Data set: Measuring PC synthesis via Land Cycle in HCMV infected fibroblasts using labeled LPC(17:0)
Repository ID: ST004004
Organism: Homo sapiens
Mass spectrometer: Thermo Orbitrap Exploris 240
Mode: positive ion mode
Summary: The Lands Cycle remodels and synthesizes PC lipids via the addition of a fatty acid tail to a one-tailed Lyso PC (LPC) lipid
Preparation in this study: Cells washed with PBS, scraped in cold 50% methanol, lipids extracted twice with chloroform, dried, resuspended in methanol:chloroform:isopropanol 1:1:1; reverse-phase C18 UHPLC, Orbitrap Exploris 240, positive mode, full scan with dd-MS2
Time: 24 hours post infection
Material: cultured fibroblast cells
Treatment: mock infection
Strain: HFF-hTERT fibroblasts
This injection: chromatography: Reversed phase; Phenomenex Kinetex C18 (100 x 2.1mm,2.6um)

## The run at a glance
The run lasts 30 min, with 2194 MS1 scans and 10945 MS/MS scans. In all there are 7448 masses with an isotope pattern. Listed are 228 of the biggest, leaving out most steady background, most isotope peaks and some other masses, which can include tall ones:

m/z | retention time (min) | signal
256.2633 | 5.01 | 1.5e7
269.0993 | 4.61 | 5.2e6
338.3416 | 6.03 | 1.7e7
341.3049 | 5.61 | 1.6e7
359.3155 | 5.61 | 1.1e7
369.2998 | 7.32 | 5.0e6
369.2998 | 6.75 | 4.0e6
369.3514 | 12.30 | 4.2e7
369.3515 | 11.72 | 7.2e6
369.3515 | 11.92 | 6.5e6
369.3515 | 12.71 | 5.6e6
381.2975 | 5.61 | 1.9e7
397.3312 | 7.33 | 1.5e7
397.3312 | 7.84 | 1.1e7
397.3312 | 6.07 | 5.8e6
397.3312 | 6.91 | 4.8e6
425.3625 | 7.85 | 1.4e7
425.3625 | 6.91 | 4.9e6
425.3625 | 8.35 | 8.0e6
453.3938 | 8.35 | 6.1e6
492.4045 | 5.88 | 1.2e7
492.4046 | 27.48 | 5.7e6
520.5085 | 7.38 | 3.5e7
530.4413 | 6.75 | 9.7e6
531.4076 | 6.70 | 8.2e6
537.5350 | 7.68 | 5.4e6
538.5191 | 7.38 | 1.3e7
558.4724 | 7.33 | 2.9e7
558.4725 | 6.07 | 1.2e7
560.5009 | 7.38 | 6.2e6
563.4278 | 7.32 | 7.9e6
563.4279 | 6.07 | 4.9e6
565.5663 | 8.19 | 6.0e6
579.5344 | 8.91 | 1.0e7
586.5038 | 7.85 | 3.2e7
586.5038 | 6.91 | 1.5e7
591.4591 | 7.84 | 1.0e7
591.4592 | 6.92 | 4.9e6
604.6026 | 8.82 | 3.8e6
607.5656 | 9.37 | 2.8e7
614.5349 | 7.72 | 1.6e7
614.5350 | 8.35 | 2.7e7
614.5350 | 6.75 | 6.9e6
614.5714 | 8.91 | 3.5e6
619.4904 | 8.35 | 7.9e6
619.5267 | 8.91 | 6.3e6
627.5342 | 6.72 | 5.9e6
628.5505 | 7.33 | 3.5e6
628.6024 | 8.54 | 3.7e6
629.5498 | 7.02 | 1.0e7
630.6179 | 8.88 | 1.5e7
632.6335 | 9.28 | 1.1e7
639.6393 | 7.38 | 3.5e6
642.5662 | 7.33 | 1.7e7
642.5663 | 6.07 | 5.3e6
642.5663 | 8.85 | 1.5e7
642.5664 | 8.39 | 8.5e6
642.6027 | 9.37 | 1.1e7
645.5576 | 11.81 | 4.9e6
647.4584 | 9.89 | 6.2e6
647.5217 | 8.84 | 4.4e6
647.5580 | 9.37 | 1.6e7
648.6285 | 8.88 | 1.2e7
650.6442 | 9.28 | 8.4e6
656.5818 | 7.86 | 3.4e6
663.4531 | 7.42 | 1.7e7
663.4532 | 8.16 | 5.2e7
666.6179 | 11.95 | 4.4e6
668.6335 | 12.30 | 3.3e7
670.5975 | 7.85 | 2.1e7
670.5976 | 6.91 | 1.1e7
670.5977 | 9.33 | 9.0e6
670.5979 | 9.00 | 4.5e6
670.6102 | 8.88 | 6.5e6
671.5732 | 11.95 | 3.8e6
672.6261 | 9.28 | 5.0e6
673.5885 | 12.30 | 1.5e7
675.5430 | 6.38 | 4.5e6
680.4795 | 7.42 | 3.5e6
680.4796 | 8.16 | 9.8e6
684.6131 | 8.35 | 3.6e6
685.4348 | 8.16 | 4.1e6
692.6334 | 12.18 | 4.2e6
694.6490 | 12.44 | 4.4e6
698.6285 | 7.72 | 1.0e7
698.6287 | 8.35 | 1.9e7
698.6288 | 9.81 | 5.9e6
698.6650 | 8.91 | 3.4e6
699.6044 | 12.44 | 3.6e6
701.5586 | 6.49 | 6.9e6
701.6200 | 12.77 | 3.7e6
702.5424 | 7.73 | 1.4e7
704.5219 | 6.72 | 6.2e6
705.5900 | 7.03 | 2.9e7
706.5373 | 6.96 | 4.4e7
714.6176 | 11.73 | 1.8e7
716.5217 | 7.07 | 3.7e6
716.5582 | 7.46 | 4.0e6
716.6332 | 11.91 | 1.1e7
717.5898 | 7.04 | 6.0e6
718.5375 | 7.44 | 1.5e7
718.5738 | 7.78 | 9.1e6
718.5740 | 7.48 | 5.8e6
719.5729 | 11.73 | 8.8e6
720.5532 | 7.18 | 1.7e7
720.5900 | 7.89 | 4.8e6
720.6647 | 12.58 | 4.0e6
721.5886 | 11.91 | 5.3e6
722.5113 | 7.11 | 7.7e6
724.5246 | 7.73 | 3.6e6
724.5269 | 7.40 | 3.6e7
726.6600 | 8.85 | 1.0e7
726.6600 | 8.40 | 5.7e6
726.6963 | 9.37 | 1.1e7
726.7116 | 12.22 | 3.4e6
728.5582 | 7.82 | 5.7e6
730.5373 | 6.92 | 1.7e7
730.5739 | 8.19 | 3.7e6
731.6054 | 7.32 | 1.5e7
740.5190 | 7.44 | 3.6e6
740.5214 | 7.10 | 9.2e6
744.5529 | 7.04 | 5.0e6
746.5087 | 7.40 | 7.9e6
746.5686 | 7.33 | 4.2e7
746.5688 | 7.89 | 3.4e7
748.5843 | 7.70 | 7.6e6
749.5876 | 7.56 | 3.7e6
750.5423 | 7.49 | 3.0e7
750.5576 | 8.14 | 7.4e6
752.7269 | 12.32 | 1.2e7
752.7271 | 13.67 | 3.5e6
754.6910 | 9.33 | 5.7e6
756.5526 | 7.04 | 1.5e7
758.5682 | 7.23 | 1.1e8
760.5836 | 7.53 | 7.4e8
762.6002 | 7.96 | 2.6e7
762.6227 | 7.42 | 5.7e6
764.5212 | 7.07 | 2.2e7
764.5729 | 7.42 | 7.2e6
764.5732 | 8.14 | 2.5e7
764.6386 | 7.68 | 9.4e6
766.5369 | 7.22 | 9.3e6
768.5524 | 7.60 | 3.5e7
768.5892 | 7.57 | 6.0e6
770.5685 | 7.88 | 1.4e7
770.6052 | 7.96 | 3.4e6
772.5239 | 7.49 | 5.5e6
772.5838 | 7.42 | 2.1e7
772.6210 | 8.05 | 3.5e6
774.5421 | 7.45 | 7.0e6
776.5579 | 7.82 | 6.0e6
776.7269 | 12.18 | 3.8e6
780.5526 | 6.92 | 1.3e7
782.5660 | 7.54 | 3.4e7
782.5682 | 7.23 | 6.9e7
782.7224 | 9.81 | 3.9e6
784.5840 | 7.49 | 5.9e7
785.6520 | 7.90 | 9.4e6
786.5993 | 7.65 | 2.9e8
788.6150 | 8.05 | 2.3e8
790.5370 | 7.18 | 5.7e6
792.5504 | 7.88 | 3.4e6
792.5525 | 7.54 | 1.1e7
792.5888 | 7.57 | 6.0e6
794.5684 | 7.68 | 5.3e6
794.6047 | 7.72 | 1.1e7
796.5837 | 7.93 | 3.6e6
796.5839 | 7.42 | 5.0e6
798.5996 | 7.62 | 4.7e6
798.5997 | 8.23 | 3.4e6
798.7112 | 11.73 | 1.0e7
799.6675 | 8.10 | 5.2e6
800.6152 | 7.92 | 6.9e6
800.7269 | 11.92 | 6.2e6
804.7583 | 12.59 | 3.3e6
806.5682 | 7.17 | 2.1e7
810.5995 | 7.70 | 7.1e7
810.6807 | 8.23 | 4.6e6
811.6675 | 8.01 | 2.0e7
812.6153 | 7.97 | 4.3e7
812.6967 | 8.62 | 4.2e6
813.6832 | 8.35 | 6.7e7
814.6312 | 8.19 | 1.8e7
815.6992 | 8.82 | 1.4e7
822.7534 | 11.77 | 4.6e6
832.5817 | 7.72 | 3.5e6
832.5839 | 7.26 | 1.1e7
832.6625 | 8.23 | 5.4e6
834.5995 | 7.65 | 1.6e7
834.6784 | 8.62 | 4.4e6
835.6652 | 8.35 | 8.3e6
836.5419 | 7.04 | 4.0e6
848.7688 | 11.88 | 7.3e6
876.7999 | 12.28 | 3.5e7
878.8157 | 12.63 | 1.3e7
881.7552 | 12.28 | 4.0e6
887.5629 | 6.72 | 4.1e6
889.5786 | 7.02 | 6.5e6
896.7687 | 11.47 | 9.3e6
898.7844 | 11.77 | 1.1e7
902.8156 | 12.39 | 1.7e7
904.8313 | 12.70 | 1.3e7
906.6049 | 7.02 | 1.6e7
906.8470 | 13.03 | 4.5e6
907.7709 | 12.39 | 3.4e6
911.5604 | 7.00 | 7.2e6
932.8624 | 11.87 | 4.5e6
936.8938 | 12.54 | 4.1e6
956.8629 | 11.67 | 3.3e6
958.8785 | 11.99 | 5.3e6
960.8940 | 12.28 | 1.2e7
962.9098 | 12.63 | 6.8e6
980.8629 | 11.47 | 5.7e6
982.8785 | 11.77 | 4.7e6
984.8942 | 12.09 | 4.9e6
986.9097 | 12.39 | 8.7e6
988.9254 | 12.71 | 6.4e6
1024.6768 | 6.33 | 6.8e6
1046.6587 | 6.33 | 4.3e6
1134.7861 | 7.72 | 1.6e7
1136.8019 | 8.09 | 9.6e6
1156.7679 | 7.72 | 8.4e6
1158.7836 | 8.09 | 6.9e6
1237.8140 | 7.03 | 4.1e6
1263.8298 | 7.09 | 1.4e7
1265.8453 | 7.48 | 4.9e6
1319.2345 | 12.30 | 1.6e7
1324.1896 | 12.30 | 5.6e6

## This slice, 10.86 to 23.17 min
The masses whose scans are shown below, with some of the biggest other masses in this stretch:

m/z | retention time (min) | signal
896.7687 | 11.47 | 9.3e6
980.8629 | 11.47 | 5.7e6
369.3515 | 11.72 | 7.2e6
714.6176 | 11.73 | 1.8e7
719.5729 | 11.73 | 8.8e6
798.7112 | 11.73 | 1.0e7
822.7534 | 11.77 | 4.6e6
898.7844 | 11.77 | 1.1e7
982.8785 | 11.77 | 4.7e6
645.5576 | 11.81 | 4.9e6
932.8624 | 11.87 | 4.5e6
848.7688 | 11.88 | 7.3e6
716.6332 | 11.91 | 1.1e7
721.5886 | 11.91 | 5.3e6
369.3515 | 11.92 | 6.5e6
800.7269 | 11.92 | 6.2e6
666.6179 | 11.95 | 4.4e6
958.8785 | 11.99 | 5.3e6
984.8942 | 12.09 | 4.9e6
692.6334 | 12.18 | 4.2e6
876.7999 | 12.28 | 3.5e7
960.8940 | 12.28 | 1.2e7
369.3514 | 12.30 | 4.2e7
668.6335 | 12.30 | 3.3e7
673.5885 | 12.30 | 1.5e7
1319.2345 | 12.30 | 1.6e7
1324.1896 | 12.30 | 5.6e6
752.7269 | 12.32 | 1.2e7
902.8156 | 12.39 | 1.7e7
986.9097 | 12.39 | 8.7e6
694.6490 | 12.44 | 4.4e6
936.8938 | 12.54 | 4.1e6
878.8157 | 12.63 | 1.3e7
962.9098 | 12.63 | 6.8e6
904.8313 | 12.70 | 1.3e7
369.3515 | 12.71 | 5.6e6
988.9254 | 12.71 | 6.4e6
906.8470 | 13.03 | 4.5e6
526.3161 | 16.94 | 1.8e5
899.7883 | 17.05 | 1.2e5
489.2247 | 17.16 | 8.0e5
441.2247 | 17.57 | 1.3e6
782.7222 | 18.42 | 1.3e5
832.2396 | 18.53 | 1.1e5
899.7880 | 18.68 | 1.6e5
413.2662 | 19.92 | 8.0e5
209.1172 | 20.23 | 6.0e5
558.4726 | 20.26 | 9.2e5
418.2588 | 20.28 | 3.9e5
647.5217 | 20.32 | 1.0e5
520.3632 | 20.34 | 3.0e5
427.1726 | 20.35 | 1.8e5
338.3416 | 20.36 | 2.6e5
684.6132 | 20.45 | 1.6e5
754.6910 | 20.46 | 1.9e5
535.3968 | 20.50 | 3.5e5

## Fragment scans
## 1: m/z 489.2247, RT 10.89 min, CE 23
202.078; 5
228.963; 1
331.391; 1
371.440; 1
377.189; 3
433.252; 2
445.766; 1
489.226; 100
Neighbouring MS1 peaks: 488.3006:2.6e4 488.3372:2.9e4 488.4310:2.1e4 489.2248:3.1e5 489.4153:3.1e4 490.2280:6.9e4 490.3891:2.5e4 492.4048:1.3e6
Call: Not annotated.

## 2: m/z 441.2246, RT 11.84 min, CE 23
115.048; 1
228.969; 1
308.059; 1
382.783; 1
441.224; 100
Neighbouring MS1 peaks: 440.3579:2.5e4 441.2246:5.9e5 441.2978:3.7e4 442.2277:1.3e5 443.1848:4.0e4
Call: Ion formula probably C24H34NaO6+. This ion alone may not settle the call.

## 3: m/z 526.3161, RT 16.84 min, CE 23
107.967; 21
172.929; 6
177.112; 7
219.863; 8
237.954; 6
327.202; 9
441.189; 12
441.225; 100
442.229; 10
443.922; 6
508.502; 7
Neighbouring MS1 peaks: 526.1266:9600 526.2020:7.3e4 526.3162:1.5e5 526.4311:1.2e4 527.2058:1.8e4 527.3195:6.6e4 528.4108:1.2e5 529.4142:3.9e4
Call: Unassigned.

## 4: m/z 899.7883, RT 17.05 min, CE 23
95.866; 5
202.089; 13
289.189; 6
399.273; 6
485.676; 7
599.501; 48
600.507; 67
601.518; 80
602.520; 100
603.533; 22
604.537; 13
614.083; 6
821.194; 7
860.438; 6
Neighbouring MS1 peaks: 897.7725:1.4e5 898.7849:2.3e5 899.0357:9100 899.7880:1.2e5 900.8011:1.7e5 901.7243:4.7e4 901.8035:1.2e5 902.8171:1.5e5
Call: The ion is C57H104NO6+. The selected precursor is its M+1 isotope peak.

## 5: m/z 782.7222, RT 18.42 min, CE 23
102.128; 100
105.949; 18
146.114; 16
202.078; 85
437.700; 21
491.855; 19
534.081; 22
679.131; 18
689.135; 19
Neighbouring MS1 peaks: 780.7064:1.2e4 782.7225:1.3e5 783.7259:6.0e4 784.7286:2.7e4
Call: The ion is C48H96NO6+.

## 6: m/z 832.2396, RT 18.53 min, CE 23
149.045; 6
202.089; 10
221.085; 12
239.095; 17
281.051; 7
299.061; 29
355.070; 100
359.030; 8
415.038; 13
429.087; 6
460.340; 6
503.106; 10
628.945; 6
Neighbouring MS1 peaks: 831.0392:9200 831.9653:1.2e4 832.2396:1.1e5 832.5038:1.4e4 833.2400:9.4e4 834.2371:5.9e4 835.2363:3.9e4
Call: Likely siloxane background ion. Confidence 0.95.

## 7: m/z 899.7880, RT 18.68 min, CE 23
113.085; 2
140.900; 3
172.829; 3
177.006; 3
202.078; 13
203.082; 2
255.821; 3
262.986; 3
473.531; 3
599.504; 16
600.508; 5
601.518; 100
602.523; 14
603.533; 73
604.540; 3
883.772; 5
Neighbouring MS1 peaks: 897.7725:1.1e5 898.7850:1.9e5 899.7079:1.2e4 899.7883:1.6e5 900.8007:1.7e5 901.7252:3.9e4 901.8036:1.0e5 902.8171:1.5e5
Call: Ion formula probably C57H104NO6+.

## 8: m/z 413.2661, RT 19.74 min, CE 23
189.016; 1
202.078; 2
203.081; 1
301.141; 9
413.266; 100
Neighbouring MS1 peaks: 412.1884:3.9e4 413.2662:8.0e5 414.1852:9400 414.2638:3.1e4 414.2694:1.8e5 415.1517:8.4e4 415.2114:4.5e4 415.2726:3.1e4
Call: Tentatively Dioctyl Phthalate, CCCCCCCCOC(=O)c1ccccc1C(=O)OCCCCCCCC or a related isomer (C24H38O4, [M+Na]+). Confidence 0.62. Class: Benzene and substituted derivatives.
Peaks: 413.266 precursor; 301.141 C16H22NaO4+ (loss of C8H16); 189.016 C8H6NaO4+
Ranked candidates for C24H38O4 [M+Na]+: Dioctyl Phthalate, CCCCCCCCOC(=O)c1ccccc1C(=O)OCCCCCCCC: 0.48; Diisooctyl phthalate, CC(C)CCCCCOC(=O)c1ccccc1C(=O)OCCCCCC(C)C: 0.11; not listed: 0.41

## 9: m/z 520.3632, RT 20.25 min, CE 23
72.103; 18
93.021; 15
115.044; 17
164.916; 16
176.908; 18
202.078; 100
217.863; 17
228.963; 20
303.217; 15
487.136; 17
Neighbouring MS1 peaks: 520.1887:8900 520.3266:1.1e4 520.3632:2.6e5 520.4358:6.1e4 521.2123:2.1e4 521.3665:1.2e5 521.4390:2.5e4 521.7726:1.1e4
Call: Ranked ion formulas (unconfirmed): C30H50NO6+ 0.25.

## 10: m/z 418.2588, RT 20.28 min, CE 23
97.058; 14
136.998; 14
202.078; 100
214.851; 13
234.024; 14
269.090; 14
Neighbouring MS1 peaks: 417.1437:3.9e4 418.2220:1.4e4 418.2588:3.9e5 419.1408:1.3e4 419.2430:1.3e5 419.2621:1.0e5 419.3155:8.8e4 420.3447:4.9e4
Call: Ion formula probably C24H36NO5+. This ion alone may not settle the call. Confidence 0.63.
Peaks: 202.078 C16H10+•

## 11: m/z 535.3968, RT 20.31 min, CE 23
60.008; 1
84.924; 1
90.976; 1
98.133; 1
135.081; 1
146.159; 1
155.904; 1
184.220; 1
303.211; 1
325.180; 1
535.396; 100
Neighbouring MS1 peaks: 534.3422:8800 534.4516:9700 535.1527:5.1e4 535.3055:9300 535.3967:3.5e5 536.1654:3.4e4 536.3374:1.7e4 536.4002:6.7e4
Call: Ion formula probably C30H56NaO6+. This ion alone may not settle the call.

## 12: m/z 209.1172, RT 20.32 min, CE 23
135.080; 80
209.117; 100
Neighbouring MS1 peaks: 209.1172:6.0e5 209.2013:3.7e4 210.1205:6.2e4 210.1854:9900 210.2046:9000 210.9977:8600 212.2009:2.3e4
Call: C12H17O3+; most likely C12H16O3 as [M+H]+. No structure assigned. Confidence 0.78.
Peaks: 209.117 precursor; 135.080 C9H11O+ (loss of C3H6O2)

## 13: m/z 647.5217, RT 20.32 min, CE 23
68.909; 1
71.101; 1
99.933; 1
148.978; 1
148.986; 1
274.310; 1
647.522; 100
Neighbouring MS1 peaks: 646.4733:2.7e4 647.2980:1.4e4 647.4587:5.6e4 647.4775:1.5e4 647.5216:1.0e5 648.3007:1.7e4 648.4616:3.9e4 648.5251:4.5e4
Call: The ion is C38H72NaO6+. This ion alone may not settle the call.

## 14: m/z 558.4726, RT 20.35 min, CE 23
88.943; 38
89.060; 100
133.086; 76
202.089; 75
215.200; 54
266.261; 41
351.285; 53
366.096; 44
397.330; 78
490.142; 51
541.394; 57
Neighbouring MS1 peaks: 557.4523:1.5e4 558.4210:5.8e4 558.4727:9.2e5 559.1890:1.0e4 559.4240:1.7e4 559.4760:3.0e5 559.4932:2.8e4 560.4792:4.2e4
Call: Ion formula probably C32H64NO6+.
Peaks: 397.330 C24H45O4+ (loss of C8H19NO2); 215.200 C13H27O2+

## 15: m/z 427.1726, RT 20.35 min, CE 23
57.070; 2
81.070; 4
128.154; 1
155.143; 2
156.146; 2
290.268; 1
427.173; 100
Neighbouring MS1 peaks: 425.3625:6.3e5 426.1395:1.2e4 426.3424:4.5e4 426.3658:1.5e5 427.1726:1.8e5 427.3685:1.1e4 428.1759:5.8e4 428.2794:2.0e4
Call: Ion formula probably C22H28NaO7+. This ion alone may not settle the call. Confidence 0.71.
Peaks: 427.173 precursor; 155.143 C10H19O+; 81.070 C6H9+; 57.070 C4H9+

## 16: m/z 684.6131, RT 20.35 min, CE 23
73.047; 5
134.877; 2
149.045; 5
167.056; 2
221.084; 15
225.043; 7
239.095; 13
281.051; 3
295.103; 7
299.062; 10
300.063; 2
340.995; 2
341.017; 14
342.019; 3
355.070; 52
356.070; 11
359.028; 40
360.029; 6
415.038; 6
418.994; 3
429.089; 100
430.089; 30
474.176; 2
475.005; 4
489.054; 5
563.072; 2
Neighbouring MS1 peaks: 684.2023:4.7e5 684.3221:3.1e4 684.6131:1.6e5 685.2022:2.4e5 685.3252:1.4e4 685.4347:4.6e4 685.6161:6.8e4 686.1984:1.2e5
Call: Likely siloxane background ion. Confidence 0.95. The spectrum may be mixed.

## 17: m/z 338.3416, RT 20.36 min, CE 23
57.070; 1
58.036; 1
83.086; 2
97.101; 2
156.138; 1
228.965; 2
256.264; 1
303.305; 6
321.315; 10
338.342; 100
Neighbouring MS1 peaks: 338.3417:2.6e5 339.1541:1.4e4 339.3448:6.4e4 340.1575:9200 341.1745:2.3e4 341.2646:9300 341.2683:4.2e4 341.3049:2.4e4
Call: Tentatively the lipid FA 22:1 amide (C22H43NO, [M+H]+). Confidence 0.69.
Peaks: 338.342 precursor; 321.315 C22H41O+ (loss of NH3); 303.305 C22H39+ (loss of H2O + NH3); 256.264 C16H34NO+ (loss of C6H10); 156.138 C9H18NO+ (loss of C13H26); 97.101 C7H13+; 83.086 C6H11+; 57.070 C4H9+

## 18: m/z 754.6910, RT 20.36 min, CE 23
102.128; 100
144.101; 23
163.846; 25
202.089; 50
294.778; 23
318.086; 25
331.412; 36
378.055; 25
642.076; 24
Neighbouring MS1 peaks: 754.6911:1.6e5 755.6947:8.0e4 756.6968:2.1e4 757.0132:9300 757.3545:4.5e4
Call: Ion formula probably C46H92NO6+.

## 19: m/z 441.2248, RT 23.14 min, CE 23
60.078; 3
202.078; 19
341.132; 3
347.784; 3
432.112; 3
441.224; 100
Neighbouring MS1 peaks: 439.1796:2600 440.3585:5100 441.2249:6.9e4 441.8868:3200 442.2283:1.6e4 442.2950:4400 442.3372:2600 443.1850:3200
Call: Ranked ion formulas (unconfirmed): C19H38O9P+ 0.13.

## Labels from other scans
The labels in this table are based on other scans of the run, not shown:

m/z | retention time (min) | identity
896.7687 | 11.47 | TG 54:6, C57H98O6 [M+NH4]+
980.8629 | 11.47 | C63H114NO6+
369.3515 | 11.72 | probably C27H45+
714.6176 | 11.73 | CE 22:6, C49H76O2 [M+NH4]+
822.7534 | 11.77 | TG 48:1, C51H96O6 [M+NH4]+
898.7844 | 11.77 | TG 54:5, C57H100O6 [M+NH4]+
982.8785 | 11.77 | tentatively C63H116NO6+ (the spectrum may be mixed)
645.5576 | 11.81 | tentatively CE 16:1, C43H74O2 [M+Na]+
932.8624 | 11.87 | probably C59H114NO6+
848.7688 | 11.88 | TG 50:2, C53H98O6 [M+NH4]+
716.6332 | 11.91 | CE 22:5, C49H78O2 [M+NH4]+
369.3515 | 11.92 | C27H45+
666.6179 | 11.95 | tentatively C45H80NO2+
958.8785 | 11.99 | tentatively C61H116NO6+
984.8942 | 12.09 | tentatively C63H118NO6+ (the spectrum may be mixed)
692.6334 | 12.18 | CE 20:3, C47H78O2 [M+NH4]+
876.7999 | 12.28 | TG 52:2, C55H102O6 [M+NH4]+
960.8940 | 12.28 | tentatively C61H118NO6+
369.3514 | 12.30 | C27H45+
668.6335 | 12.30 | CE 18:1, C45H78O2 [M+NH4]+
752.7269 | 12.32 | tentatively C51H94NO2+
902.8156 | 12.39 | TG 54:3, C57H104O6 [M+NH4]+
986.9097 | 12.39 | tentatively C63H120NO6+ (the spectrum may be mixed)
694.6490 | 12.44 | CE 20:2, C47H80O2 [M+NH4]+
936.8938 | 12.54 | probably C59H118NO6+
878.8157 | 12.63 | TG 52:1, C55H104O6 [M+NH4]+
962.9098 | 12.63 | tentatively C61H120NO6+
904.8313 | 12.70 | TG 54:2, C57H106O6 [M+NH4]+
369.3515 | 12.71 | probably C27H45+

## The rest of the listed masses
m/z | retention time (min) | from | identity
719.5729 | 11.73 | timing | probably [M+Na]+ of the molecule that gives 714.6176 (CE 22:6)
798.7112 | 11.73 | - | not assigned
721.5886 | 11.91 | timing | probably [M+Na]+ of the molecule that gives 716.6332 (CE 22:5)
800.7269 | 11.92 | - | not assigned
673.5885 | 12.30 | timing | probably [M+Na]+ of the molecule that gives 668.6335 (CE 18:1)
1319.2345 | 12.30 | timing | probably [2M+NH4]+ of the molecule that gives 668.6335 (CE 18:1)
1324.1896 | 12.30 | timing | probably [2M+Na]+ of the molecule that gives 668.6335 (CE 18:1)
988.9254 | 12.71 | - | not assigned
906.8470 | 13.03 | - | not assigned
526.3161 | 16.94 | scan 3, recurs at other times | not assigned (perhaps background, or a peak's tail)
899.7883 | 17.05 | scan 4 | perhaps an isotope peak of C57H104NO6+
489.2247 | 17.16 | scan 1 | not assigned
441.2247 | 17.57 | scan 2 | tentatively C24H34NaO6+
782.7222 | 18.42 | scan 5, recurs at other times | probably C48H96NO6+ (perhaps background, or a peak's tail)
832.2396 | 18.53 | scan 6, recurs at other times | probably a siloxane background ion (perhaps background, or a peak's tail)
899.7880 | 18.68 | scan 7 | perhaps an isotope peak of C57H104NO6+
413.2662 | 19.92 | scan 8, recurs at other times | tentatively Dioctyl Phthalate or an isomer, C24H38O4 [M+Na]+, usually a lab contaminant (perhaps background, or a peak's tail)
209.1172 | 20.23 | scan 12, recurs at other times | probably C12H16O3 [M+H]+ (perhaps background, or a peak's tail)
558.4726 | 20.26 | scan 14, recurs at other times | tentatively C32H64NO6+ (perhaps background, or a peak's tail)
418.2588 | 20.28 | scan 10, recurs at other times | tentatively C24H36NO5+ (perhaps background, or a peak's tail)
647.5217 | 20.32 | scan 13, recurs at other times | probably C38H72NaO6+ (perhaps background, or a peak's tail)
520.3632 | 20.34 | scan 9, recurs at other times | not assigned (perhaps background, or a peak's tail)
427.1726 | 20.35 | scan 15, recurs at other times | tentatively C22H28NaO7+ (perhaps background, or a peak's tail)
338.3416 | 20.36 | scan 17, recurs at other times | tentatively FA 22:1 amide, C22H43NO [M+H]+, usually a lab contaminant (perhaps background, or a peak's tail)
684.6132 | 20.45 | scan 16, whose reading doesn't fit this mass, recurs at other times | not assigned (perhaps background, or a peak's tail)
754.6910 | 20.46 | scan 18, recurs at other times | tentatively C46H92NO6+ (perhaps background, or a peak's tail)
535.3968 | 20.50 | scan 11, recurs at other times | tentatively C30H56NaO6+ (perhaps background, or a peak's tail)

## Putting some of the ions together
- At 11.73 min, 2 masses probably come from one molecule, CE 22:6 (C49H76O2): 714.6176 [M+NH4]+ and 719.5729 [M+Na]+.
- At 11.91 min, 2 masses probably come from one molecule, CE 22:5 (C49H78O2): 716.6332 [M+NH4]+ and 721.5886 [M+Na]+.
- At 12.30 min, 4 masses probably come from one molecule, CE 18:1 (C45H78O2): 668.6335 [M+NH4]+, 673.5885 [M+Na]+, 1324.1896 [2M+Na]+ and 1319.2345 [2M+NH4]+.